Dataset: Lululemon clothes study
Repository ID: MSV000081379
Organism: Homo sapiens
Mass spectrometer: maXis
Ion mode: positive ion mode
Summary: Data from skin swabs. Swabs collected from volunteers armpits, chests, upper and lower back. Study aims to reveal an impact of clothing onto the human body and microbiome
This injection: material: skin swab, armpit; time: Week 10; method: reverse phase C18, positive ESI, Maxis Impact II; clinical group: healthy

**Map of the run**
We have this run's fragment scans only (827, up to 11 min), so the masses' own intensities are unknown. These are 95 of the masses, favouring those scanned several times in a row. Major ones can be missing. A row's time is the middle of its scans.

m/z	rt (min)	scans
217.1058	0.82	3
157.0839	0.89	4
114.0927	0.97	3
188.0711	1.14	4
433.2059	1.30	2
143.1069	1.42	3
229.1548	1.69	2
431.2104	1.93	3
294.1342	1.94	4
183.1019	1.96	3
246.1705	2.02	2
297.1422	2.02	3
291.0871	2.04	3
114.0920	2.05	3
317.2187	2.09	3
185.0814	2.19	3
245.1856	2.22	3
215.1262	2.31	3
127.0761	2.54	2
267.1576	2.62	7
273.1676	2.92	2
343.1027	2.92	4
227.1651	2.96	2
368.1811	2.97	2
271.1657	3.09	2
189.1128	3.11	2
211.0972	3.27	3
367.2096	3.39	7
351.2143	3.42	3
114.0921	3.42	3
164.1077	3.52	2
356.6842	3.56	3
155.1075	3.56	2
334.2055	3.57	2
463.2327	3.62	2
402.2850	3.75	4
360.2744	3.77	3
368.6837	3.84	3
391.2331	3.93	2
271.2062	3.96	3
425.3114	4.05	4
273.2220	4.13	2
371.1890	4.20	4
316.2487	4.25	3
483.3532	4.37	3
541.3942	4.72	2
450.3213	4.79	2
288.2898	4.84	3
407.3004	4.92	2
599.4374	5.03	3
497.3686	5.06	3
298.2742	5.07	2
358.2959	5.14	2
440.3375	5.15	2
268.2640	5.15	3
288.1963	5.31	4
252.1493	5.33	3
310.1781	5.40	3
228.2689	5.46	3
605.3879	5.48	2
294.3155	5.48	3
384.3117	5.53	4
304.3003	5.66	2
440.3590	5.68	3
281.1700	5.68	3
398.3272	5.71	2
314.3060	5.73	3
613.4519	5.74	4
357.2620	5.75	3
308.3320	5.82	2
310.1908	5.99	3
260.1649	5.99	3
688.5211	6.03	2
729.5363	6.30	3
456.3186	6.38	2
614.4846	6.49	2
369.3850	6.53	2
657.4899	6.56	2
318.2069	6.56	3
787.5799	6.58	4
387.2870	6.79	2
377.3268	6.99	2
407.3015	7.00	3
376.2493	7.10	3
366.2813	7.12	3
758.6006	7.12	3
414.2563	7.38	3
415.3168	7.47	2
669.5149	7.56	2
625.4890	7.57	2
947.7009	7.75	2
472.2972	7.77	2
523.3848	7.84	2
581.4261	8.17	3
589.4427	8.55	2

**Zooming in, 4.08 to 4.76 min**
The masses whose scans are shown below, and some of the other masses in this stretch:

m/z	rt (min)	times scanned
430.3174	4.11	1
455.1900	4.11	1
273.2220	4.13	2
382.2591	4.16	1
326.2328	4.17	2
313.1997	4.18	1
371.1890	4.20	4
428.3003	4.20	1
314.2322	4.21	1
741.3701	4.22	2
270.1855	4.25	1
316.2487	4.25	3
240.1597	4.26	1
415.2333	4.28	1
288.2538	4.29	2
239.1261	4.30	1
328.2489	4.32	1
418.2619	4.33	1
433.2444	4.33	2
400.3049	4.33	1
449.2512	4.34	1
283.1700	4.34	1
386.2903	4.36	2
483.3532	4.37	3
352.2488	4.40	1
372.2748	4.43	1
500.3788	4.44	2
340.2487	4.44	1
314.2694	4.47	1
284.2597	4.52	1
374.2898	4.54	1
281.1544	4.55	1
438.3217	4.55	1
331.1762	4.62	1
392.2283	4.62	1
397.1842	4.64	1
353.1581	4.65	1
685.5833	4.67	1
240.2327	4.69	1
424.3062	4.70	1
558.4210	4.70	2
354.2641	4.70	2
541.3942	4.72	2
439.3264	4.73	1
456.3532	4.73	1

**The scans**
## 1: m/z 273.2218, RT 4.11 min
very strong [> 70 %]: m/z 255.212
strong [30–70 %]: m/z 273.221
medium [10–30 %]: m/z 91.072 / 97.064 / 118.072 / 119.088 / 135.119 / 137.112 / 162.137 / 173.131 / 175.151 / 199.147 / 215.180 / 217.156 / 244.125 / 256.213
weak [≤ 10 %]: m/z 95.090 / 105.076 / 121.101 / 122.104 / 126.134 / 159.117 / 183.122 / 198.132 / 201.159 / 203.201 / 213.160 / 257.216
Composition C19H29O+; not identified further. Estimated probability 0.99.
Candidates, with the chance of each: 5a-Androst-3-en-17-one, CC12CCC3C(CCC4C=CCCC43C)C1CCC2=O as [M+H]+ 0.07; Androsterone, CC12CCC3C(CCC4CC(O)CCC43C)C1CCC2=O as [M+H-H2O]+ 0.04; CC12CCC3C(CC=C4CCCCC43C)C1CCC2=O as [M+H]+ 0.03; something else 0.86
Annotated peaks: m/z 273.221 C19H29O+ (precursor); m/z 255.212 C19H27+ loss of H2O; m/z 215.180 C16H23+ loss of C3H6O; m/z 199.147 C15H19+ loss of C4H10O; m/z 173.131 C13H17+; m/z 159.117 C12H15+; m/z 135.119 C10H15+; m/z 121.101 C9H13+; m/z 97.064 C6H9O+

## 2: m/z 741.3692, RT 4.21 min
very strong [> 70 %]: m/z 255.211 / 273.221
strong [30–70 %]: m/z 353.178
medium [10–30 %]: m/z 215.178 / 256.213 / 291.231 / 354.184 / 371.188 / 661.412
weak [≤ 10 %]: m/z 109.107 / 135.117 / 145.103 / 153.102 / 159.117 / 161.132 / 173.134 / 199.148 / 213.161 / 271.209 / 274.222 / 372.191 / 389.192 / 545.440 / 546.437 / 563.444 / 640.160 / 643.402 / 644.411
Tentative composition C38H61O10S2+. This ion alone may not settle the call. Estimated probability 0.71.
Annotated peaks: m/z 661.412 C38H61O7S+ loss of SO3; m/z 643.402 C38H59O6S+ loss of H2O4S; m/z 545.440 C35H61O2S+; m/z 291.231 C19H31O2+; m/z 273.221 C19H29O+; m/z 255.211 C19H27+; m/z 215.178 C16H23+; m/z 199.148 C15H19+; m/z 173.134 C13H17+; m/z 161.132 C12H17+; m/z 159.117 C12H15+; m/z 135.117 C10H15+

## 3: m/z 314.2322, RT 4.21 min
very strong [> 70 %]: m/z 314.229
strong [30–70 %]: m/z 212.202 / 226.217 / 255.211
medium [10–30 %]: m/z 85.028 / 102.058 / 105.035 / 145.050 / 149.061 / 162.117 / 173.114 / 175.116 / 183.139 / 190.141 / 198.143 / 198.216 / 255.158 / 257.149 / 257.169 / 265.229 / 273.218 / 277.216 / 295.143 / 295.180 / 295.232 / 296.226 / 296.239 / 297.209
Tentative composition C17H32NO4+.

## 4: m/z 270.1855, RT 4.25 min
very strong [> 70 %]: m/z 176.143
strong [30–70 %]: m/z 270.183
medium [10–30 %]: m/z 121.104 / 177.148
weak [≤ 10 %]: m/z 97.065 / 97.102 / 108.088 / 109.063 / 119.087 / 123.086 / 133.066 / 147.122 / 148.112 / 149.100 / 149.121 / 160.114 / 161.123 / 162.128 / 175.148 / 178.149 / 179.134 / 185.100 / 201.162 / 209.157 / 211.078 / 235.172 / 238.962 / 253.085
Tentative formulas, best first: C18H24NO+, score 0.71. Top candidate: [M+H]+ of C18H23NO. Under C18H24NO+: assigned ions: 176.143 C12H18N+, 175.148 C13H19+, 162.128 C11H16N+, 148.112 C10H14N+, 133.066 C9H9O+, 119.087 C9H11+, 97.102 C7H13+.

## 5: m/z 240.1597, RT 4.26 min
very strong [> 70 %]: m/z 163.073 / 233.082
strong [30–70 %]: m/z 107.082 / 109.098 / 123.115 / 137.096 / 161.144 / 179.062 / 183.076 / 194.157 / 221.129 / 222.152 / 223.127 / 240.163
Tentative composition C13H22NO3+.

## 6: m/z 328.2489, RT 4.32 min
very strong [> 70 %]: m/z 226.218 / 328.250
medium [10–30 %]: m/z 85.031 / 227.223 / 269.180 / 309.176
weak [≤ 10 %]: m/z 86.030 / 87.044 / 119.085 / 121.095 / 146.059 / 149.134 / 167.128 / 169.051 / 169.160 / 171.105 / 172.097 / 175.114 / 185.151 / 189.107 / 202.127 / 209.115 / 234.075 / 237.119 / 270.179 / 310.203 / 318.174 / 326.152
Tentative composition C18H34NO4+. Estimated probability 0.58.
Annotated peaks: m/z 328.250 C18H34NO4+ (precursor); m/z 226.218 C14H28NO+; m/z 172.097 C8H14NO3+; m/z 169.160 C11H21O+; m/z 169.051 C8H9O4+; m/z 149.134 C11H17+; m/z 146.059 C9H8NO+; m/z 119.085 C9H11+; m/z 87.044 C4H7O2+

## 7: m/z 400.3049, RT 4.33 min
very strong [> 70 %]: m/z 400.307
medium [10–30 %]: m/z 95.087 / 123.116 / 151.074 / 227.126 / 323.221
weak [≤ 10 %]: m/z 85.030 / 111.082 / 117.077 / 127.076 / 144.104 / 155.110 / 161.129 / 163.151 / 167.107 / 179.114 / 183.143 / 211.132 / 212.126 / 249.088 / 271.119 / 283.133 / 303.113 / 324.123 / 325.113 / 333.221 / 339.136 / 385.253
Tentative composition C22H42NO5+. Estimated probability 0.69.
Annotated peaks: m/z 400.307 C22H42NO5+ (precursor); m/z 323.221 C19H31O4+; m/z 227.126 C12H19O4+; m/z 212.126 C11H18NO3+; m/z 211.132 C12H19O3+; m/z 167.107 C10H15O2+; m/z 151.074 C9H11O2+; m/z 144.104 C7H14NO2+; m/z 127.076 C7H11O2+; m/z 123.116 C9H15+; m/z 111.082 C7H11O+; m/z 95.087 C7H11+; m/z 85.030 C4H5O2+

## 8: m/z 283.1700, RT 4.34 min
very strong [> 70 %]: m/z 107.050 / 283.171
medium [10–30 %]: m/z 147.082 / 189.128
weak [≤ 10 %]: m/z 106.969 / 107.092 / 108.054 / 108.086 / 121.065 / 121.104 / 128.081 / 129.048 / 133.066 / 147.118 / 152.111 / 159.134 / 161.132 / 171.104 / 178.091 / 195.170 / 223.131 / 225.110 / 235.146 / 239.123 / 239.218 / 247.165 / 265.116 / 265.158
Composition C19H23O2+; not identified further. Estimated probability 0.93.
Annotated peaks: m/z 283.171 C19H23O2+ (precursor); m/z 265.158 C19H21O+ loss of H2O; m/z 235.146 C18H19+ loss of CH4O2; m/z 189.128 C13H17O+ loss of C6H6O; m/z 161.132 C12H17+; m/z 147.118 C11H15+; m/z 147.082 C10H11O+; m/z 133.066 C9H9O+; m/z 121.065 C8H9O+; m/z 107.050 C7H7O+

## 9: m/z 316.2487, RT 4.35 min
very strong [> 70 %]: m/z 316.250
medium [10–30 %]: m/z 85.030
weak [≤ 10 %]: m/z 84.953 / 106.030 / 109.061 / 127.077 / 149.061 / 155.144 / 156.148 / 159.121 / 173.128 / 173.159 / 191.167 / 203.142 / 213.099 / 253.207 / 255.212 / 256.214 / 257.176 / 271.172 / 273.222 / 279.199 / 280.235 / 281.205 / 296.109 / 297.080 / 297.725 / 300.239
Tentative composition C17H34NO4+.

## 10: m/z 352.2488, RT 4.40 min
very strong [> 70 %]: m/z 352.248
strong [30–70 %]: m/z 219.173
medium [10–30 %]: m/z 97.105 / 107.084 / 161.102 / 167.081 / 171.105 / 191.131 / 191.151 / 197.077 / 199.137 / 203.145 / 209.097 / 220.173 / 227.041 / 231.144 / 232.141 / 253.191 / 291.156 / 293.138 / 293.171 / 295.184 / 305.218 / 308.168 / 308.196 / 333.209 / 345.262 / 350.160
Tentative composition C20H34NO4+.

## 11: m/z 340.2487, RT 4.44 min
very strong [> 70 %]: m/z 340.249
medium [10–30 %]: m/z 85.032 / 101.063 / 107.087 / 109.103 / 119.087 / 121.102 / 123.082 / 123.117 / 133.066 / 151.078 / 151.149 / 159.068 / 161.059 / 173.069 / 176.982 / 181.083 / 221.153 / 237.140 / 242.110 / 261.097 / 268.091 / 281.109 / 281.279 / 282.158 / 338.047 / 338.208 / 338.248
Tentative composition C19H34NO4+.

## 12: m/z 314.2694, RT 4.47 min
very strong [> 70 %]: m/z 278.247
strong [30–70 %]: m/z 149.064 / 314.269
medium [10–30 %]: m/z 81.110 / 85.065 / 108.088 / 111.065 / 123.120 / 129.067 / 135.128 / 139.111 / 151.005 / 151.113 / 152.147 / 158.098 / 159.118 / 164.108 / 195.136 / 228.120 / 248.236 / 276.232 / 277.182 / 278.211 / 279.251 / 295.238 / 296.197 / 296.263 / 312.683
Tentative composition C18H36NO3+.

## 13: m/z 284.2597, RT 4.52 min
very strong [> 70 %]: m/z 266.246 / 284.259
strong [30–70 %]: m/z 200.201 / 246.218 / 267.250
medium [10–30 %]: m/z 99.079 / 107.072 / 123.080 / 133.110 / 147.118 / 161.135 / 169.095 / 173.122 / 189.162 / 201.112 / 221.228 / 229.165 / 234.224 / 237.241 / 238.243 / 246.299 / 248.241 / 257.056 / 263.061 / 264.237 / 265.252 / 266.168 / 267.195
Tentative composition C17H34NO2+.

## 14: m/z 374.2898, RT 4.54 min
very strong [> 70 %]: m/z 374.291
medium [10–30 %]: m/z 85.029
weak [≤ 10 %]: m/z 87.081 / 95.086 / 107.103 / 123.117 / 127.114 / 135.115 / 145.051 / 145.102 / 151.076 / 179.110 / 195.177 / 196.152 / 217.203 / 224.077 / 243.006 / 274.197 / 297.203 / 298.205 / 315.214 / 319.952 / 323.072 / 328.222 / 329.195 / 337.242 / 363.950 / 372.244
Low-mass fragments fit 127.114 C8H15O+, 123.117 C9H15+.

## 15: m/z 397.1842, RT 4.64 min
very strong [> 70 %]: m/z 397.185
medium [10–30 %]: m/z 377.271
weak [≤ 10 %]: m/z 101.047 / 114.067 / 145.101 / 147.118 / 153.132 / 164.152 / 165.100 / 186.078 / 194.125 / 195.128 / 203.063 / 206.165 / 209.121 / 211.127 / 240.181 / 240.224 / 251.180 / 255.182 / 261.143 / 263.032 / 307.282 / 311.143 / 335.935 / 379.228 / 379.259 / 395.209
No annotation.

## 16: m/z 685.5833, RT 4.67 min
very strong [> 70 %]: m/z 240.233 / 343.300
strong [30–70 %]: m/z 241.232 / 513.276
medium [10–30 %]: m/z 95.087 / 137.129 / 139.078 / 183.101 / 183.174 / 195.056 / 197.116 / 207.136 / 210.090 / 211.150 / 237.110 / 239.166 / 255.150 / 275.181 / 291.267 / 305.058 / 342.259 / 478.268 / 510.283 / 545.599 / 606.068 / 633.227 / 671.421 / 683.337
Composition C38H77N4O6+; not identified further. A better scan would help confirm this.

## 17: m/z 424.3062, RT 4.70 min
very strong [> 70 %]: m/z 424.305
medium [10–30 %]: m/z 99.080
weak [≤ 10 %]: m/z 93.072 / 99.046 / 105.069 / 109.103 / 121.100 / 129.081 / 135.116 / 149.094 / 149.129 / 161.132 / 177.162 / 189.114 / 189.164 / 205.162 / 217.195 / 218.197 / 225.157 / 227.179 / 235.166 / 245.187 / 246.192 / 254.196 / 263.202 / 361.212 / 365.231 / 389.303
Precursor loses C3H9N to 365.231.

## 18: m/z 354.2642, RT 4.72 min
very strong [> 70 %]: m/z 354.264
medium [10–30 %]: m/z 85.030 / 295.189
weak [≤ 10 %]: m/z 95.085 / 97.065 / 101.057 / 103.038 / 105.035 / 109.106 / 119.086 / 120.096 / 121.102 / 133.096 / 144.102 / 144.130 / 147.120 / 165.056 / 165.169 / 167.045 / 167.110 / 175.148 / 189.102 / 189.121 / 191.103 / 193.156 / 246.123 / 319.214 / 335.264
[M+H]+ of CAR 13:2, C20H35NO4 (rule-based lipid annotation).
Annotated peaks: m/z 354.264 C20H36NO4+ (precursor); m/z 295.189 C17H27O4+ loss of C3H9N; m/z 175.148 C13H19+; m/z 165.056 C9H9O3+; m/z 144.102 C7H14NO2+; m/z 121.102 C9H13+; m/z 119.086 C9H11+; m/z 105.035 C7H5O+; m/z 103.038 C4H7O3+; m/z 97.065 C6H9O+; m/z 95.085 C7H11+; m/z 85.030 C4H5O2+

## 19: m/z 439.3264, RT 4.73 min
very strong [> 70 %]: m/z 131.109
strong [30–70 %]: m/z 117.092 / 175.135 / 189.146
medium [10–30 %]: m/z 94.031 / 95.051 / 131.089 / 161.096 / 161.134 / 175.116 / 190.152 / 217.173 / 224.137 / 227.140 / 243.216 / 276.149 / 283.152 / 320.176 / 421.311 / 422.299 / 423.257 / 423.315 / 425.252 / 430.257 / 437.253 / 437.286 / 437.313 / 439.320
Precursor loses NH3 to 422.299. Low-mass fragments fit 131.109 C7H15O2+, 95.051 C6H7O+.

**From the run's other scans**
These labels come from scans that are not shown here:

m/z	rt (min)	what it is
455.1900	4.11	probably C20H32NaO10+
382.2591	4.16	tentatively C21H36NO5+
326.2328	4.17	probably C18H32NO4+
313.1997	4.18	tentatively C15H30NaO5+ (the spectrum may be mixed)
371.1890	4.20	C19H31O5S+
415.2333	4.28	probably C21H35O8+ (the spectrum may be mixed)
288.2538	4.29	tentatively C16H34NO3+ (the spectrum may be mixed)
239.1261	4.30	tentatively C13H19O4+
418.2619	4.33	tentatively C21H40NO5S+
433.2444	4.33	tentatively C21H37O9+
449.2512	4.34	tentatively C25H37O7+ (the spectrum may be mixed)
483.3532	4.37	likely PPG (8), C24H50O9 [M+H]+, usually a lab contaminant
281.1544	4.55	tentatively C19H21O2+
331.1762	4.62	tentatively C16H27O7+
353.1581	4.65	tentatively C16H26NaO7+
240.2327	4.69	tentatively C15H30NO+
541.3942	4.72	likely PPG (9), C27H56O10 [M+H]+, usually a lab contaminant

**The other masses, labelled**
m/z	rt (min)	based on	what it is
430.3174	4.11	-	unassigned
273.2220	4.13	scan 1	C19H29O+
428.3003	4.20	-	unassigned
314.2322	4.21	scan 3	tentatively C17H32NO4+
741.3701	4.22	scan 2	tentatively C38H61O10S2+
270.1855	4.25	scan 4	unassigned
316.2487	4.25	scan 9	tentatively C17H34NO4+
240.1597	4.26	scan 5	tentatively C13H22NO3+
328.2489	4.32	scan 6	tentatively C18H34NO4+
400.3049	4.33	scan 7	tentatively C22H42NO5+
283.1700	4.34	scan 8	C19H23O2+
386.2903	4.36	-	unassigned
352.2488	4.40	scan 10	tentatively C20H34NO4+
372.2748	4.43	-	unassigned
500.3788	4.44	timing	probably [M+NH4]+ of the molecule that gives 483.3532 (likely PPG (8)), usually a lab contaminant
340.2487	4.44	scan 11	tentatively C19H34NO4+
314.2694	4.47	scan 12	tentatively C18H36NO3+
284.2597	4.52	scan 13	tentatively C17H34NO2+
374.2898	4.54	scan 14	unassigned
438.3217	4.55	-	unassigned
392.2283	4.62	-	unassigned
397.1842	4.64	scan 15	unassigned
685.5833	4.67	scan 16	probably C38H77N4O6+
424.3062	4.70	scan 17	unassigned
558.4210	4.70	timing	probably [M+NH4]+ of the molecule that gives 541.3942 (likely PPG (9)), usually a lab contaminant
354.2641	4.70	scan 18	CAR 13:2, C20H35NO4 [M+H]+
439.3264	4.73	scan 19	unassigned
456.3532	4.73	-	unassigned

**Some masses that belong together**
- At 4.37 min, 2 masses probably come from one molecule, likely PPG (8) (C24H50O9), usually a lab contaminant: 483.3532 [M+H]+ and 500.3788 [M+NH4]+.
- At 4.72 min, 2 masses probably come from one molecule, likely PPG (9) (C27H56O10), usually a lab contaminant: 541.3942 [M+H]+ and 558.4210 [M+NH4]+.